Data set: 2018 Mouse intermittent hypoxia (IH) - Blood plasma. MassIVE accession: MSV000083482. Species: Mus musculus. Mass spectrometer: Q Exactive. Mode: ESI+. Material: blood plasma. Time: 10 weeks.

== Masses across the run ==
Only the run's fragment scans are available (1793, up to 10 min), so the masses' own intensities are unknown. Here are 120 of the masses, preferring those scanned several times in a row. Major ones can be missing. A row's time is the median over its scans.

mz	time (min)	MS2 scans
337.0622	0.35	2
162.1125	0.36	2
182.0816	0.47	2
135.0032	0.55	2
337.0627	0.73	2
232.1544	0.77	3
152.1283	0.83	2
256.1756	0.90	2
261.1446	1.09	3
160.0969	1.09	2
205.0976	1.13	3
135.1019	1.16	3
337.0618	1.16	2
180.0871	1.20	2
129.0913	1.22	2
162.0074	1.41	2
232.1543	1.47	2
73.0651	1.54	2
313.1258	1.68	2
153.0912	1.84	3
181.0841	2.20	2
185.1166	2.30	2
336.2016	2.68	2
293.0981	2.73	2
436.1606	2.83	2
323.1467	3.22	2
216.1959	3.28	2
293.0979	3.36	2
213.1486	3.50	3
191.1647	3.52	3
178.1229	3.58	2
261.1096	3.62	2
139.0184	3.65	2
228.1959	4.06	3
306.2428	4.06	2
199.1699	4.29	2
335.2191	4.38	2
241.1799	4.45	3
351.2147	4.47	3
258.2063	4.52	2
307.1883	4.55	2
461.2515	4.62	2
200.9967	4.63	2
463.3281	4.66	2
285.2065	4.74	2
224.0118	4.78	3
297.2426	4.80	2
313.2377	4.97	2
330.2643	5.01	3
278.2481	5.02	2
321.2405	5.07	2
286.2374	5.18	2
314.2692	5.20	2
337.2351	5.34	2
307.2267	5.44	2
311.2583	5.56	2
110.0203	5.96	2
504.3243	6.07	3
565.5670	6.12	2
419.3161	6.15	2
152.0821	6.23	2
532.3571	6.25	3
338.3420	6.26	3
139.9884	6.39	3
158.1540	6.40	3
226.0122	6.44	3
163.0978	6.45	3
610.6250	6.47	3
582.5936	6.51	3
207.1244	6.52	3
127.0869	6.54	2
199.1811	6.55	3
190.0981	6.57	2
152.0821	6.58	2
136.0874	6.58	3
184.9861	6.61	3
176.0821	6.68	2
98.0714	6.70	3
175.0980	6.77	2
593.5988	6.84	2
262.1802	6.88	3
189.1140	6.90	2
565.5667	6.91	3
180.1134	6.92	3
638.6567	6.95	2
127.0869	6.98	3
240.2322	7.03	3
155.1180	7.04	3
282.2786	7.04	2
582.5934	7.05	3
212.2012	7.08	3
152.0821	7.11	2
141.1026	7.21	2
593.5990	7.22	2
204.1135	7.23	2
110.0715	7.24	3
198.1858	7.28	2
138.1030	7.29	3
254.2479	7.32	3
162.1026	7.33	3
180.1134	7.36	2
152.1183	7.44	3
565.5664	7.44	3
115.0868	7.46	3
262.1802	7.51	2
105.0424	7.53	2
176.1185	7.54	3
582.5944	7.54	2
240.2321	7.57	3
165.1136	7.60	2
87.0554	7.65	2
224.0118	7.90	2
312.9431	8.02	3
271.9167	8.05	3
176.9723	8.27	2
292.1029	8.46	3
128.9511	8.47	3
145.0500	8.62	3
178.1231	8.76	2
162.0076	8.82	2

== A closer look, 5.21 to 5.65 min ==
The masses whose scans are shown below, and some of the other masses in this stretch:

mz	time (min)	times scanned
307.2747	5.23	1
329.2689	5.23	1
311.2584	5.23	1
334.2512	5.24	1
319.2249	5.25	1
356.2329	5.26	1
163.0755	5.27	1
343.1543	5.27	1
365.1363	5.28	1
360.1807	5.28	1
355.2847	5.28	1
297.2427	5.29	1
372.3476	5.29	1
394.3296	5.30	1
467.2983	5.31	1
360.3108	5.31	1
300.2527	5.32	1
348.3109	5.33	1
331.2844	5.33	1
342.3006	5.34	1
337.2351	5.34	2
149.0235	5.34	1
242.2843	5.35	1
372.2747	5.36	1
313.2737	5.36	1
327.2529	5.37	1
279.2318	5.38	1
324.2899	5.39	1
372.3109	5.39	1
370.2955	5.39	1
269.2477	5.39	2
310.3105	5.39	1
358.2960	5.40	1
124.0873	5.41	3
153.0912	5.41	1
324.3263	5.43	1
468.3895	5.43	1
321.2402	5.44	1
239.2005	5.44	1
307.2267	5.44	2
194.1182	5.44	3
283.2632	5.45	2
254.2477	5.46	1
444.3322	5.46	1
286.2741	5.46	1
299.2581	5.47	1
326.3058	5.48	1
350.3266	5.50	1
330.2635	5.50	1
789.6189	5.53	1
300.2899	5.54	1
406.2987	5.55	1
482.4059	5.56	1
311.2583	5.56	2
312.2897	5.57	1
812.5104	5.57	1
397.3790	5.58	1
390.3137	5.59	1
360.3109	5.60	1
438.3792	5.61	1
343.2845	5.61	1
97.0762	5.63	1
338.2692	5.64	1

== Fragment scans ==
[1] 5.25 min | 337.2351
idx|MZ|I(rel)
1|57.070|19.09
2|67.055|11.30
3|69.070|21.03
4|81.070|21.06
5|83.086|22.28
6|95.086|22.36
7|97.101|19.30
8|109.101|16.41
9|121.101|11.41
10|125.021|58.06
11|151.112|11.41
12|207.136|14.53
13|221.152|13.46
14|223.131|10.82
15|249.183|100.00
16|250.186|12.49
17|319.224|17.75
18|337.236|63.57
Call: C18H34NaO4+; most likely C18H34O4 as [M+Na]+. No structure assigned.
Assigned peaks:
  57.070 C4H9+
  67.055 C5H7+
  69.070 C5H9+
  81.070 C6H9+
  83.086 C6H11+
  95.086 C7H11+
  97.101 C7H13+
  109.101 C8H13+
  121.101 C9H13+
  125.021 C4H6NaO3+
  151.112 C10H15O+
  207.136 C11H20NaO2+
  221.152 C12H22NaO2+
  223.131 C11H20NaO3+
  249.183 C14H26NaO2+
  319.224 C18H32NaO3+
  337.236 C18H34NaO4+ precursor

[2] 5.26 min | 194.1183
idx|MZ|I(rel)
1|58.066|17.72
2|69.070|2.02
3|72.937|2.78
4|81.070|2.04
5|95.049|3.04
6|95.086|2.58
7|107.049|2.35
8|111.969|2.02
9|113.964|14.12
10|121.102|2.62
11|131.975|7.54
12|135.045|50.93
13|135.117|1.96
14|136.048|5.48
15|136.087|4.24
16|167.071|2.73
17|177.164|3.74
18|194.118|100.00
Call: Composition C11H16NO2+; not identified further.
Structure candidates for C11H16NO2 [M]+, most likely first:
  0.22 (4-carboxyphenyl)methyl-trimethylazanium, C[N+](C)(C)Cc1ccc(C(=O)O)cc1
  0.06 (3-carboxyphenyl)methyl-trimethylazanium, C[N+](C)(C)Cc1cccc(C(=O)O)c1
  0.72 something else
Assigned peaks:
  58.066 C3H8N+
  81.070 C6H9+
  95.049 C6H7O+
  95.086 C7H11+
  107.049 C7H7O+
  121.102 C9H13+
  135.045 C8H7O2+
  194.118 C11H16NO2+ precursor

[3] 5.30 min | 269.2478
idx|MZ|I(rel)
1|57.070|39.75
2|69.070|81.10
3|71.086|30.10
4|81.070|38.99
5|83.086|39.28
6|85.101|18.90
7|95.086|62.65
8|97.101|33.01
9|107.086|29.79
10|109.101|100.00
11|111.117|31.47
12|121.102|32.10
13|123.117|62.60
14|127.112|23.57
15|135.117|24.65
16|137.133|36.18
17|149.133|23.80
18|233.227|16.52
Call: Level 3: related to FA 18:1, with -CH2 (-14.0157 Da). Likely C17H32O2, observed as [M+H]+. Suggests one CH2 fewer (demethylated form or lower homolog). The scaffold is a hypothesis.
Assigned peaks:
  57.070 C4H9+
  69.070 C5H9+
  71.086 C5H11+
  81.070 C6H9+
  83.086 C6H11+
  85.101 C6H13+
  95.086 C7H11+
  97.101 C7H13+
  107.086 C8H11+
  109.101 C8H13+
  111.117 C8H15+
  121.102 C9H13+
  123.117 C9H15+
  127.112 C8H15O+
  135.117 C10H15+
  137.133 C10H17+
  233.227 C17H29+

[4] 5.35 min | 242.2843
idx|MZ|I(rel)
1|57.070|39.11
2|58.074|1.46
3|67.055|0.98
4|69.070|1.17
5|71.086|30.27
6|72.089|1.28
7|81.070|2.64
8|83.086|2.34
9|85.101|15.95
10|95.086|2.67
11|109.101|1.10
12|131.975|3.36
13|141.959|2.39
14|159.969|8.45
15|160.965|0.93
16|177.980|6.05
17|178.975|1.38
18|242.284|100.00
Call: Composition C16H36N+; not identified further.
Assigned peaks:
  57.070 C4H9+
  71.086 C5H11+
  83.086 C6H11+
  85.101 C6H13+
  242.284 C16H36N+ precursor

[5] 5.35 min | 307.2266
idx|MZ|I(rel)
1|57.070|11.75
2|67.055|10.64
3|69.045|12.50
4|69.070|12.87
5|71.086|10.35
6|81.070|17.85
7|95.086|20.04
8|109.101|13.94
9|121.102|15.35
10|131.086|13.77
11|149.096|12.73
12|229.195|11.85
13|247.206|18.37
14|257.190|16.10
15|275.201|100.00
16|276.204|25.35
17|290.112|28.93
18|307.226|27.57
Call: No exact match. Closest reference: FA 18:2;O3 ([M+H-2H2O]+ 293.2111), shifted by +14.0157 (+CH2). Ion formula C19H31O3+. The link is tentative.
Assigned peaks:
  67.055 C5H7+
  69.070 C5H9+
  81.070 C6H9+
  95.086 C7H11+
  109.101 C8H13+
  121.102 C9H13+
  131.086 C10H11+
  149.096 C10H13O+
  229.195 C17H25+
  247.206 C17H27O+
  257.190 C18H25O+
  275.201 C18H27O2+
  307.226 C19H31O3+ precursor

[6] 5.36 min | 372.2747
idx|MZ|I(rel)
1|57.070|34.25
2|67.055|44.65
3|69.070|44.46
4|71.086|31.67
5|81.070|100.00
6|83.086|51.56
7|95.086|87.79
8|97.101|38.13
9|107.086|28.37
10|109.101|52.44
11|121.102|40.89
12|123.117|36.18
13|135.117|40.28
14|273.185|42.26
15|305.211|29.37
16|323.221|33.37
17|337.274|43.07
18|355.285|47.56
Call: C20H38NO5+; most likely C20H34O5 as [M+NH4]+. No structure assigned.
Assigned peaks:
  57.070 C4H9+
  67.055 C5H7+
  69.070 C5H9+
  71.086 C5H11+
  81.070 C6H9+
  83.086 C6H11+
  95.086 C7H11+
  97.101 C7H13+
  107.086 C8H11+
  109.101 C8H13+
  121.102 C9H13+
  123.117 C9H15+
  135.117 C10H15+
  273.185 C18H25O2+
  305.211 C19H29O3+
  323.221 C19H31O4+

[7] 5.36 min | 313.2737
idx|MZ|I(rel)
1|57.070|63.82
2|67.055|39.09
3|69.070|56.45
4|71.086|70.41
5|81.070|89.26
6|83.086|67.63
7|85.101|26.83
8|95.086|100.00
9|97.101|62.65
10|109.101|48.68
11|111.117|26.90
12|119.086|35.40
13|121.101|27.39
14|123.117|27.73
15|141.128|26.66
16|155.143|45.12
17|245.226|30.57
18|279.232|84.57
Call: Composition C19H37O3+; not identified further.
Assigned peaks:
  57.070 C4H9+
  67.055 C5H7+
  69.070 C5H9+
  71.086 C5H11+
  81.070 C6H9+
  83.086 C6H11+
  85.101 C6H13+
  95.086 C7H11+
  97.101 C7H13+
  109.101 C8H13+
  111.117 C8H15+
  119.086 C9H11+
  121.101 C9H13+
  123.117 C9H15+
  141.128 C9H17O+
  155.143 C10H19O+
  245.226 C18H29+
  279.232 C18H31O2+

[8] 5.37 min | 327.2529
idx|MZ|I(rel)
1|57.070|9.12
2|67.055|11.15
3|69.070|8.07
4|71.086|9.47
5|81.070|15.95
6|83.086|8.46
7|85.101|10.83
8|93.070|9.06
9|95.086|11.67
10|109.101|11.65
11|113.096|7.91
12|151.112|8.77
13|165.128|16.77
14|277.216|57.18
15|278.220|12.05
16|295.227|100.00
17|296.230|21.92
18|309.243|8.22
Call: C19H35O4+; most likely C19H34O4 as [M+H]+. No structure assigned. Likely class: Fatty Acyls.
Structure candidates for C19H34O4 [M+H]+, most likely first:
  0.22 methyl 9,12-dioxooctadecanoate, CCCCCCC(=O)CCC(=O)CCCCCCCC(=O)OC
  0.03 methyl 8,11-dioxooctadecanoate, CCCCCCCC(=O)CCC(=O)CCCCCCC(=O)OC
  0.75 something else
Assigned peaks:
  57.070 C4H9+
  67.055 C5H7+
  69.070 C5H9+
  71.086 C5H11+
  81.070 C6H9+
  83.086 C6H11+
  85.101 C6H13+
  93.070 C7H9+
  95.086 C7H11+
  109.101 C8H13+
  113.096 C7H13O+
  151.112 C10H15O+
  165.128 C11H17O+
  277.216 C18H29O2+
  295.227 C18H31O3+
  309.243 C19H33O3+

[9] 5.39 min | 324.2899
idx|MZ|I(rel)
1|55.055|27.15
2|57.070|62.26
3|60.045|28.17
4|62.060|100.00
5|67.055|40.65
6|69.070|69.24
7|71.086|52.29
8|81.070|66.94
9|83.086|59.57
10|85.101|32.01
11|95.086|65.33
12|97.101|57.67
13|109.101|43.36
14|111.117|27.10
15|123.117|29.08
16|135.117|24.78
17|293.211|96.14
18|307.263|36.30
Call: [M+H]+ of NAE 18:2, C20H37NO2 (rule-based lipid annotation).
Assigned peaks:
  55.055 C4H7+
  57.070 C4H9+
  60.045 C2H6NO+
  62.060 C2H8NO+
  67.055 C5H7+
  69.070 C5H9+
  71.086 C5H11+
  81.070 C6H9+
  83.086 C6H11+
  85.101 C6H13+
  95.086 C7H11+
  97.101 C7H13+
  109.101 C8H13+
  111.117 C8H15+
  123.117 C9H15+
  135.117 C10H15+
  307.263 C20H35O2+

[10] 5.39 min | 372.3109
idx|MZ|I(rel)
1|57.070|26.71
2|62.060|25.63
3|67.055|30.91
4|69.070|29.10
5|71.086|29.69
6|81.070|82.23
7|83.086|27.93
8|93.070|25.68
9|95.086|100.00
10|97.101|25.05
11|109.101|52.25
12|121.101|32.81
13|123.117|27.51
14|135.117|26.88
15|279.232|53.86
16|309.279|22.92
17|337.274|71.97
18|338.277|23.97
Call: Composition C21H42NO4+; not identified further.
Assigned peaks:
  57.070 C4H9+
  67.055 C5H7+
  69.070 C5H9+
  71.086 C5H11+
  81.070 C6H9+
  83.086 C6H11+
  93.070 C7H9+
  95.086 C7H11+
  97.101 C7H13+
  109.101 C8H13+
  121.101 C9H13+
  123.117 C9H15+
  135.117 C10H15+
  279.232 C18H31O2+
  309.279 C20H37O2+
  337.274 C21H37O3+

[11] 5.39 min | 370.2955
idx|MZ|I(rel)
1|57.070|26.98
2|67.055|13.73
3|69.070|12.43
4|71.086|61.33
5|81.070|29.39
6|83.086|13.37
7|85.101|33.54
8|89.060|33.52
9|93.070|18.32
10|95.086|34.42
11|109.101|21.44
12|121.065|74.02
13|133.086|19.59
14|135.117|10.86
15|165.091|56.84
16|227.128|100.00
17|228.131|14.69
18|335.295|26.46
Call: C21H40NO4+; most likely C21H36O4 as [M+NH4]+. No structure assigned.
Assigned peaks:
  57.070 C4H9+
  67.055 C5H7+
  69.070 C5H9+
  71.086 C5H11+
  81.070 C6H9+
  83.086 C6H11+
  85.101 C6H13+
  93.070 C7H9+
  95.086 C7H11+
  109.101 C8H13+
  121.065 C8H9O+
  135.117 C10H15+
  165.091 C10H13O2+
  227.128 C12H19O4+

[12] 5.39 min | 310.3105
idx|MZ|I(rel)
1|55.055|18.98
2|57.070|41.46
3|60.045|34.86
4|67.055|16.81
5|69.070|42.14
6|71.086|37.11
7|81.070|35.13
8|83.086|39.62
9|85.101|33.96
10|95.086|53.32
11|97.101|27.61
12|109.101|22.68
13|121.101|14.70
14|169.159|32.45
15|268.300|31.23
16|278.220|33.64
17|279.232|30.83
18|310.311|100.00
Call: Composition C20H40NO+; not identified further.
Assigned peaks:
  55.055 C4H7+
  57.070 C4H9+
  60.045 C2H6NO+
  67.055 C5H7+
  69.070 C5H9+
  71.086 C5H11+
  81.070 C6H9+
  83.086 C6H11+
  85.101 C6H13+
  95.086 C7H11+
  97.101 C7H13+
  109.101 C8H13+
  121.101 C9H13+
  169.159 C11H21O+
  268.300 C18H38N+
  310.311 C20H40NO+ precursor

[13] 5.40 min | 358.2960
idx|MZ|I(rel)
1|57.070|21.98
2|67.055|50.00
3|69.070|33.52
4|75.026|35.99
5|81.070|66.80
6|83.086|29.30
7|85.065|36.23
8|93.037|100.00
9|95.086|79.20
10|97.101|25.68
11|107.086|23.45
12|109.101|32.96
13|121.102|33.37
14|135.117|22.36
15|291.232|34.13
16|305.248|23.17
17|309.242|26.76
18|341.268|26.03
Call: C20H40NO4+; most likely C20H36O4 as [M+NH4]+. No structure assigned.
Assigned peaks:
  57.070 C4H9+
  67.055 C5H7+
  69.070 C5H9+
  81.070 C6H9+
  83.086 C6H11+
  85.065 C5H9O+
  95.086 C7H11+
  97.101 C7H13+
  107.086 C8H11+
  109.101 C8H13+
  121.102 C9H13+
  135.117 C10H15+
  291.232 C19H31O2+
  305.248 C20H33O2+
  309.242 C19H33O3+
  341.268 C20H37O4+

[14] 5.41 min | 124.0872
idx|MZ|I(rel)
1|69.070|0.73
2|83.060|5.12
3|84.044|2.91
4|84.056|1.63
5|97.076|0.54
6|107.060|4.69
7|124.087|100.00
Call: Composition C6H10N3+; not identified further. Likely class: Diazines.
Assigned peaks:
  69.070 C5H9+
  83.060 C4H7N2+
  84.056 C3H6N3+
  97.076 C5H9N2+
  107.060 C6H7N2+
  124.087 C6H10N3+ precursor

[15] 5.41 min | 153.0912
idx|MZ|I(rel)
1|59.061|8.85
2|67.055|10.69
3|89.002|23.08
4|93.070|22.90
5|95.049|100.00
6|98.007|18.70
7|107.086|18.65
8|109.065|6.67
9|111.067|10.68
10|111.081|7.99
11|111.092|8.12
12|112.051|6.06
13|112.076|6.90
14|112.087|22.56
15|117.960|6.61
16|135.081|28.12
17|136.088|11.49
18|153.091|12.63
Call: Composition C9H13O2+; not identified further.
Assigned peaks:
  67.055 C5H7+
  93.070 C7H9+
  95.049 C6H7O+
  107.086 C8H11+
  109.065 C7H9O+
  111.081 C7H11O+
  135.081 C9H11O+
  136.088 C9H12O+•
  153.091 C9H13O2+ precursor

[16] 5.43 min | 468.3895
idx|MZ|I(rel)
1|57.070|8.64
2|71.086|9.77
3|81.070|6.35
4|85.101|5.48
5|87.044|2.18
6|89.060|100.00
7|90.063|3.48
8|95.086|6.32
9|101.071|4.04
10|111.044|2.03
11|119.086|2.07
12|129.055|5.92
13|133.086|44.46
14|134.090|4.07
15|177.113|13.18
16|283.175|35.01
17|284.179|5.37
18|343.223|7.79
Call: C24H54NO7+; most likely C24H50O7 as [M+NH4]+. No structure assigned. Likely class: Organooxygen compounds.
Structure candidates for C24H50O7 [M+NH4]+, most likely first:
  0.38 Hexaethylene glycol monododecyl ether, CCCCCCCCCCCCOCCOCCOCCOCCOCCOCCO
  0.05 CCCCCCCCCCC(C)OCCOCCOCCOCCOCCOCCO (in silico)
  0.57 something else
Assigned peaks:
  57.070 C4H9+
  71.086 C5H11+
  81.070 C6H9+
  85.101 C6H13+
  95.086 C7H11+
  129.055 C6H9O3+
  283.175 C12H27O7+

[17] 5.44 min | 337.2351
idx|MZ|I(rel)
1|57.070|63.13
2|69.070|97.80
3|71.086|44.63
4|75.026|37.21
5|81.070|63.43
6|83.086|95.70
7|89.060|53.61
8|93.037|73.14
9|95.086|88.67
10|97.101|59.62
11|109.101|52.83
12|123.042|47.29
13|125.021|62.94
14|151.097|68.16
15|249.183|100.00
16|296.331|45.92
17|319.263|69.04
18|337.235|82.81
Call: Composition C18H34NaO4+; not identified further. Another ion of the same compound would help confirm this.
Assigned peaks:
  57.070 C4H9+
  69.070 C5H9+
  71.086 C5H11+
  81.070 C6H9+
  83.086 C6H11+
  95.086 C7H11+
  97.101 C7H13+
  109.101 C8H13+
  123.042 C5H8NaO2+
  125.021 C4H6NaO3+
  151.097 C6H15O4+
  249.183 C14H26NaO2+
  337.235 C18H34NaO4+ precursor

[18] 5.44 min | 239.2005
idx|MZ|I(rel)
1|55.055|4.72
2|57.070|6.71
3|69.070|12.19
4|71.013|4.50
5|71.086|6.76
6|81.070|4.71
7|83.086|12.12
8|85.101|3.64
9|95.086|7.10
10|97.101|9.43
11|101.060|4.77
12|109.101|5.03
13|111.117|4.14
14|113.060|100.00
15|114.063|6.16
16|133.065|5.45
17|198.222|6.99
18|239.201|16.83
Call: Composition C15H27O2+; not identified further.
Assigned peaks:
  55.055 C4H7+
  57.070 C4H9+
  69.070 C5H9+
  71.013 C3H3O2+
  71.086 C5H11+
  81.070 C6H9+
  83.086 C6H11+
  95.086 C7H11+
  97.101 C7H13+
  101.060 C5H9O2+
  109.101 C8H13+
  111.117 C8H15+
  113.060 C6H9O2+
  239.201 C15H27O2+ precursor

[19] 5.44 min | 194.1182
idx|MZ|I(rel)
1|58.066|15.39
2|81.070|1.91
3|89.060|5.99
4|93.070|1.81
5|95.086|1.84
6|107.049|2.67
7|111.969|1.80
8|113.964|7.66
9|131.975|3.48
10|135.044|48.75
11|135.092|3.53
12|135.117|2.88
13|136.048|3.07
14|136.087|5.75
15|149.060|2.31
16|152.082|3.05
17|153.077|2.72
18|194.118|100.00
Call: Composition C11H16NO2+; not identified further.
Structure candidates for C11H16NO2 [M]+, most likely first:
  0.41 (4-carboxyphenyl)methyl-trimethylazanium, C[N+](C)(C)Cc1ccc(C(=O)O)cc1
  0.59 something else
Assigned peaks:
  58.066 C3H8N+
  107.049 C7H7O+
  135.044 C8H7O2+
  135.117 C10H15+
  149.060 C9H9O2+
  194.118 C11H16NO2+ precursor

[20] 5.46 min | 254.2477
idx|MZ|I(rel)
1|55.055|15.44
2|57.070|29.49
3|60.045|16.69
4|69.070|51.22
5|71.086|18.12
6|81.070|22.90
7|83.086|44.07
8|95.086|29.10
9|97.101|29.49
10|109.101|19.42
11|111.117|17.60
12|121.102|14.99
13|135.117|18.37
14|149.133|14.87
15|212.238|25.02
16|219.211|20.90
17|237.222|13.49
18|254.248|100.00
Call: Composition C16H32NO+; not identified further. Likely class: Fatty Acyls.
Assigned peaks:
  55.055 C4H7+
  57.070 C4H9+
  60.045 C2H6NO+
  69.070 C5H9+
  71.086 C5H11+
  81.070 C6H9+
  83.086 C6H11+
  95.086 C7H11+
  97.101 C7H13+
  109.101 C8H13+
  111.117 C8H15+
  121.102 C9H13+
  135.117 C10H15+
  212.238 C14H30N+
  219.211 C16H27+
  237.222 C16H29O+
  254.248 C16H32NO+ precursor

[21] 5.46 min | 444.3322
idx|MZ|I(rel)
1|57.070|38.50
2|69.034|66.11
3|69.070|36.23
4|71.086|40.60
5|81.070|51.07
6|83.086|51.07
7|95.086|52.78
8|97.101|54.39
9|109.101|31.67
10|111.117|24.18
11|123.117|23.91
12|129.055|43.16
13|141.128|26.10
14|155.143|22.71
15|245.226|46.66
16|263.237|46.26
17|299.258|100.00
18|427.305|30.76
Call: C24H46NO6+; most likely C24H42O6 as [M+NH4]+. No structure assigned.
Structure candidates for C24H42O6 [M+NH4]+, most likely first:
  0.11 CCCCCCCCC1OC1CCCCCCCC(=O)OC1COC2C(O)COC12 (in silico)
  0.07 CCCCCCC(O)CC=CCCCCCCCC(=O)OC1COC2C(O)COC12
  0.82 something else
Assigned peaks:
  57.070 C4H9+
  69.034 C4H5O+
  69.070 C5H9+
  71.086 C5H11+
  81.070 C6H9+
  83.086 C6H11+
  95.086 C7H11+
  97.101 C7H13+
  109.101 C8H13+
  111.117 C8H15+
  123.117 C9H15+
  129.055 C6H9O3+
  141.128 C9H17O+
  155.143 C10H19O+
  263.237 C18H31O+
  299.258 C18H35O3+
  427.305 C24H43O6+

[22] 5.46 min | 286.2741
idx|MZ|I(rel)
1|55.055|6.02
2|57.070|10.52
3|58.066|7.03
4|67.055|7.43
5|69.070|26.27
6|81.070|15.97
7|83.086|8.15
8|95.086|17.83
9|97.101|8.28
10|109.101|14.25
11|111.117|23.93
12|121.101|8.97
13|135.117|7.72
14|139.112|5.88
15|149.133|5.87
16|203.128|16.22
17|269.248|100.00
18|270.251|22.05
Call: Elutes with scan 3, and together they fit one molecule, C17H32O2, as [M+H]+ there and [M+NH4]+ here. The ion is then C17H36NO2+.
Assigned peaks:
  55.055 C4H7+
  57.070 C4H9+
  67.055 C5H7+
  69.070 C5H9+
  81.070 C6H9+
  83.086 C6H11+
  95.086 C7H11+
  97.101 C7H13+
  109.101 C8H13+
  111.117 C8H15+
  121.101 C9H13+
  135.117 C10H15+
  139.112 C9H15O+
  149.133 C11H17+
  269.248 C17H33O2+

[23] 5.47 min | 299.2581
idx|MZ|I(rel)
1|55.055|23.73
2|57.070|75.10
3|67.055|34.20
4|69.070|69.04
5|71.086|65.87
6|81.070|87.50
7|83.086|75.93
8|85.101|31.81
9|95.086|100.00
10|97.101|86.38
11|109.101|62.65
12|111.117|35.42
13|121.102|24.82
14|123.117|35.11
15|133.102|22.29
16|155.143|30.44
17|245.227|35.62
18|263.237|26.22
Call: Composition C18H35O3+; not identified further.
Assigned peaks:
  55.055 C4H7+
  57.070 C4H9+
  67.055 C5H7+
  69.070 C5H9+
  71.086 C5H11+
  81.070 C6H9+
  83.086 C6H11+
  85.101 C6H13+
  95.086 C7H11+
  97.101 C7H13+
  109.101 C8H13+
  111.117 C8H15+
  121.102 C9H13+
  123.117 C9H15+
  133.102 C10H13+
  155.143 C10H19O+
  245.227 C18H29+
  263.237 C18H31O+

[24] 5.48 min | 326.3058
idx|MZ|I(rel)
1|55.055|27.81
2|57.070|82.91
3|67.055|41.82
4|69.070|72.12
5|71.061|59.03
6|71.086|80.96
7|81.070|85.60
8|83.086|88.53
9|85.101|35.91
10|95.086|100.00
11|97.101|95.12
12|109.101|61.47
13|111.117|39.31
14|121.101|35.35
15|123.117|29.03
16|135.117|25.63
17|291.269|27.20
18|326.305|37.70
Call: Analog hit: FA 18:1 amide | [M+H]+ | delta +44.0262 | +C2H4O. That gives C20H39NO2 ([M+H]+). The scaffold is a hypothesis.
Assigned peaks:
  55.055 C4H7+
  57.070 C4H9+
  67.055 C5H7+
  69.070 C5H9+
  71.086 C5H11+
  81.070 C6H9+
  83.086 C6H11+
  85.101 C6H13+
  95.086 C7H11+
  97.101 C7H13+
  109.101 C8H13+
  111.117 C8H15+
  121.101 C9H13+
  123.117 C9H15+
  135.117 C10H15+
  291.269 C20H35O+
  326.305 C20H40NO2+ precursor

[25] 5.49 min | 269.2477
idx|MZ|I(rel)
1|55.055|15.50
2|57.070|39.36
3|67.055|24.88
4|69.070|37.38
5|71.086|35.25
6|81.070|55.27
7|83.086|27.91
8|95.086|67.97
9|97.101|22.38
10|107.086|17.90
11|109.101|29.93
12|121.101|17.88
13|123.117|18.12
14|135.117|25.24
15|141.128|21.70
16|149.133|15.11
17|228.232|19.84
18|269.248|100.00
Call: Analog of FA 16:1; mass difference +14.0157, +CH2. Likely C17H32O2, observed as [M+H]+. Likely change: one more CH2 (methylated form or homolog). Treat the relationship as a lead only.
Assigned peaks:
  55.055 C4H7+
  57.070 C4H9+
  67.055 C5H7+
  69.070 C5H9+
  71.086 C5H11+
  81.070 C6H9+
  83.086 C6H11+
  95.086 C7H11+
  97.101 C7H13+
  107.086 C8H11+
  109.101 C8H13+
  121.101 C9H13+
  123.117 C9H15+
  135.117 C10H15+
  141.128 C9H17O+
  269.248 C17H33O2+ precursor

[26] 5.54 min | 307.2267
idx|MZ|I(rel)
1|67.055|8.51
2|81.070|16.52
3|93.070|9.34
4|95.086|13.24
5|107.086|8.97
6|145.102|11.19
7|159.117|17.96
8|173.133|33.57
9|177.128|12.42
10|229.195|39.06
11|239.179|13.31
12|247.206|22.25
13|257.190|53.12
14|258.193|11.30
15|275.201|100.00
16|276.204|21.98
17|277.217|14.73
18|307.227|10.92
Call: Composition C19H31O3+; not identified further.
Structure candidates for C19H30O3 [M+H]+, most likely first:
  0.08 CCC=CCC1=C(CCCCCCCC(=O)OC)CCC1=O (in silico)
  0.05 CCCCC=CC1=C(CCCCCCC(=O)OC)C(=O)CC1
  0.05 CCCC=CC1=C(CCCCCCCC(=O)OC)C(=O)CC1
  0.82 something else
Assigned peaks:
  67.055 C5H7+
  81.070 C6H9+
  93.070 C7H9+
  95.086 C7H11+
  107.086 C8H11+
  145.102 C11H13+
  159.117 C12H15+
  173.133 C13H17+
  177.128 C12H17O+
  229.195 C17H25+
  239.179 C18H23+
  247.206 C17H27O+
  257.190 C18H25O+
  275.201 C18H27O2+
  277.217 C18H29O2+
  307.227 C19H31O3+ precursor

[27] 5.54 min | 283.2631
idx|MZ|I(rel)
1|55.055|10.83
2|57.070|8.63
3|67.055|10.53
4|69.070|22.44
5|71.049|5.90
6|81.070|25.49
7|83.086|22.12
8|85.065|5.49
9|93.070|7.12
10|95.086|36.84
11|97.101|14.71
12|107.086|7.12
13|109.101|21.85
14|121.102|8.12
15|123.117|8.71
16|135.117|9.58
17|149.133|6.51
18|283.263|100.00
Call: Composition C18H35O2+; not identified further.
Assigned peaks:
  55.055 C4H7+
  57.070 C4H9+
  67.055 C5H7+
  69.070 C5H9+
  71.049 C4H7O+
  81.070 C6H9+
  83.086 C6H11+
  85.065 C5H9O+
  93.070 C7H9+
  95.086 C7H11+
  97.101 C7H13+
  107.086 C8H11+
  109.101 C8H13+
  121.102 C9H13+
  123.117 C9H15+
  135.117 C10H15+
  149.133 C11H17+
  283.263 C18H35O2+ precursor

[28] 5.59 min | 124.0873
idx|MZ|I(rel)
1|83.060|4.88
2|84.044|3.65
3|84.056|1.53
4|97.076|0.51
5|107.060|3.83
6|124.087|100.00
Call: Composition C6H10N3+; not identified further.
Assigned peaks:
  83.060 C4H7N2+
  84.056 C3H6N3+
  97.076 C5H9N2+
  107.060 C6H7N2+
  124.087 C6H10N3+ precursor

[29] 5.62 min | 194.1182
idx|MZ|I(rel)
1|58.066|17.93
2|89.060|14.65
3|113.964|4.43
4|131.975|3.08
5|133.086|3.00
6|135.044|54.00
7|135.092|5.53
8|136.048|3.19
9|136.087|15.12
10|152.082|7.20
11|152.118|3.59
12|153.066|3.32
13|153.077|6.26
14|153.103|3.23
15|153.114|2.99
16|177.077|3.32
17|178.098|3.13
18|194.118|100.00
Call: Composition C11H16NO2+; not identified further.
Structure candidates for C11H16NO2 [M]+, most likely first:
  0.41 (4-carboxyphenyl)methyl-trimethylazanium, C[N+](C)(C)Cc1ccc(C(=O)O)cc1
  0.59 something else
Assigned peaks:
  58.066 C3H8N+
  135.044 C8H7O2+
  194.118 C11H16NO2+ precursor

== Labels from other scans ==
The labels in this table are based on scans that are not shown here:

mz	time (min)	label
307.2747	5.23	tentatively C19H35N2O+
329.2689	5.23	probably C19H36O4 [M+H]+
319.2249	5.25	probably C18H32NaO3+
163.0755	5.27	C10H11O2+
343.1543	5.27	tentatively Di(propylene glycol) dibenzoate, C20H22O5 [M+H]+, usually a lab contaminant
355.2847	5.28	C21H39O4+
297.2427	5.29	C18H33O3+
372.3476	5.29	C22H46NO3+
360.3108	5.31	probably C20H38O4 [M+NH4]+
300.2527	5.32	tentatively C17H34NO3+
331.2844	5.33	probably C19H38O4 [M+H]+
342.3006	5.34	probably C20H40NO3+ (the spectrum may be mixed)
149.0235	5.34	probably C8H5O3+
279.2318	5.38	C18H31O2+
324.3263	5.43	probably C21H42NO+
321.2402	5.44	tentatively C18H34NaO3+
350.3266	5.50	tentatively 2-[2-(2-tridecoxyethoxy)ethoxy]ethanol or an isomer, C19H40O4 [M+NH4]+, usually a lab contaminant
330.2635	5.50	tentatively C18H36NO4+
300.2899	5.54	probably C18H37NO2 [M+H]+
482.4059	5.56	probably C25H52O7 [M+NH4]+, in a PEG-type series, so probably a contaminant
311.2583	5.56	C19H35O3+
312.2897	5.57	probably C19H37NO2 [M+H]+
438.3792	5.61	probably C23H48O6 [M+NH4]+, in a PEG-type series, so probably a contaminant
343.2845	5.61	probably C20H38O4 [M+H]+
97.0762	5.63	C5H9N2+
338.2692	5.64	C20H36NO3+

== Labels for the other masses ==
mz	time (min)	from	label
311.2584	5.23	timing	probably [M+H-H2O]+ of the molecule that gives 329.2689 (C19H36O4)
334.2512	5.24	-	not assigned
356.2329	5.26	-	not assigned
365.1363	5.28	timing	probably [M+Na]+ of the molecule that gives 343.1543 (tentatively Di(propylene glycol) dibenzoate), usually a lab contaminant
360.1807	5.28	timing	probably [M+NH4]+ of the molecule that gives 343.1543 (tentatively Di(propylene glycol) dibenzoate), usually a lab contaminant
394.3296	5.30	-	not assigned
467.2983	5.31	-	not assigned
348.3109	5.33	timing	probably [M+NH4]+ of the molecule that gives 331.2844 (C19H38O4)
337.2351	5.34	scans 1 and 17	probably C18H34O4 [M+Na]+
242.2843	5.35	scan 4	C16H36N+
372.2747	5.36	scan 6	probably C20H34O5 [M+NH4]+
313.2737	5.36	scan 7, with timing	probably [M+H-H2O]+ of the molecule that gives 331.2844 (C19H38O4)
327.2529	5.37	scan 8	probably C19H34O4 [M+H]+
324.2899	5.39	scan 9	NAE 18:2, C20H37NO2 [M+H]+
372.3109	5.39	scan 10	C21H42NO4+
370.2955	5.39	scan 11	probably C21H36O4 [M+NH4]+
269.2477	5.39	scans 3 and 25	probably C17H32O2 [M+H]+
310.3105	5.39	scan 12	C20H40NO+
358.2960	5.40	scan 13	probably C20H36O4 [M+NH4]+
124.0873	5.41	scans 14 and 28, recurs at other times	C6H10N3+ (perhaps background, or a peak's tail)
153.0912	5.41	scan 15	C9H13O2+
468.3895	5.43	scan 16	probably C24H50O7 [M+NH4]+
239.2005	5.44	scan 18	C15H27O2+
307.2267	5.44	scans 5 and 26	C19H31O3+
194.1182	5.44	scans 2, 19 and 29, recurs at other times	C11H16NO2+ (perhaps background, or a peak's tail)
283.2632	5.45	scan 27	C18H35O2+
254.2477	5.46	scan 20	C16H32NO+
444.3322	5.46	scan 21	probably C24H42O6 [M+NH4]+
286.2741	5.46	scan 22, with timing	probably [M+NH4]+ of the molecule that gives 269.2477 (C17H32O2)
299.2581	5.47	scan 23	C18H35O3+
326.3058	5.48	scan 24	probably C20H39NO2 [M+H]+
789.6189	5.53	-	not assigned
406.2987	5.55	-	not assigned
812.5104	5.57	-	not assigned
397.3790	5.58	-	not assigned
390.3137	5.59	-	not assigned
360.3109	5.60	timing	probably [M+NH4]+ of the molecule that gives 343.2845 (C20H38O4)

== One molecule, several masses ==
- At 5.23 min, 2 masses probably come from one molecule, C19H36O4: 329.2689 [M+H]+ and 311.2584 [M+H-H2O]+.
- At 5.27 min, 3 masses probably come from one molecule, tentatively Di(propylene glycol) dibenzoate (C20H22O5), usually a lab contaminant: 343.1543 [M+H]+, 365.1363 [M+Na]+ and 360.1807 [M+NH4]+.
- At 5.33 min, 3 masses probably come from one molecule, C19H38O4: 331.2844 [M+H]+, 348.3109 [M+NH4]+ and 313.2737 [M+H-H2O]+.
- At 5.39 min, 2 masses probably come from one molecule, C17H32O2: 269.2477 [M+H]+ and 286.2741 [M+NH4]+.
- At 5.61 min, 2 masses probably come from one molecule, C20H38O4: 343.2845 [M+H]+ and 360.3109 [M+NH4]+.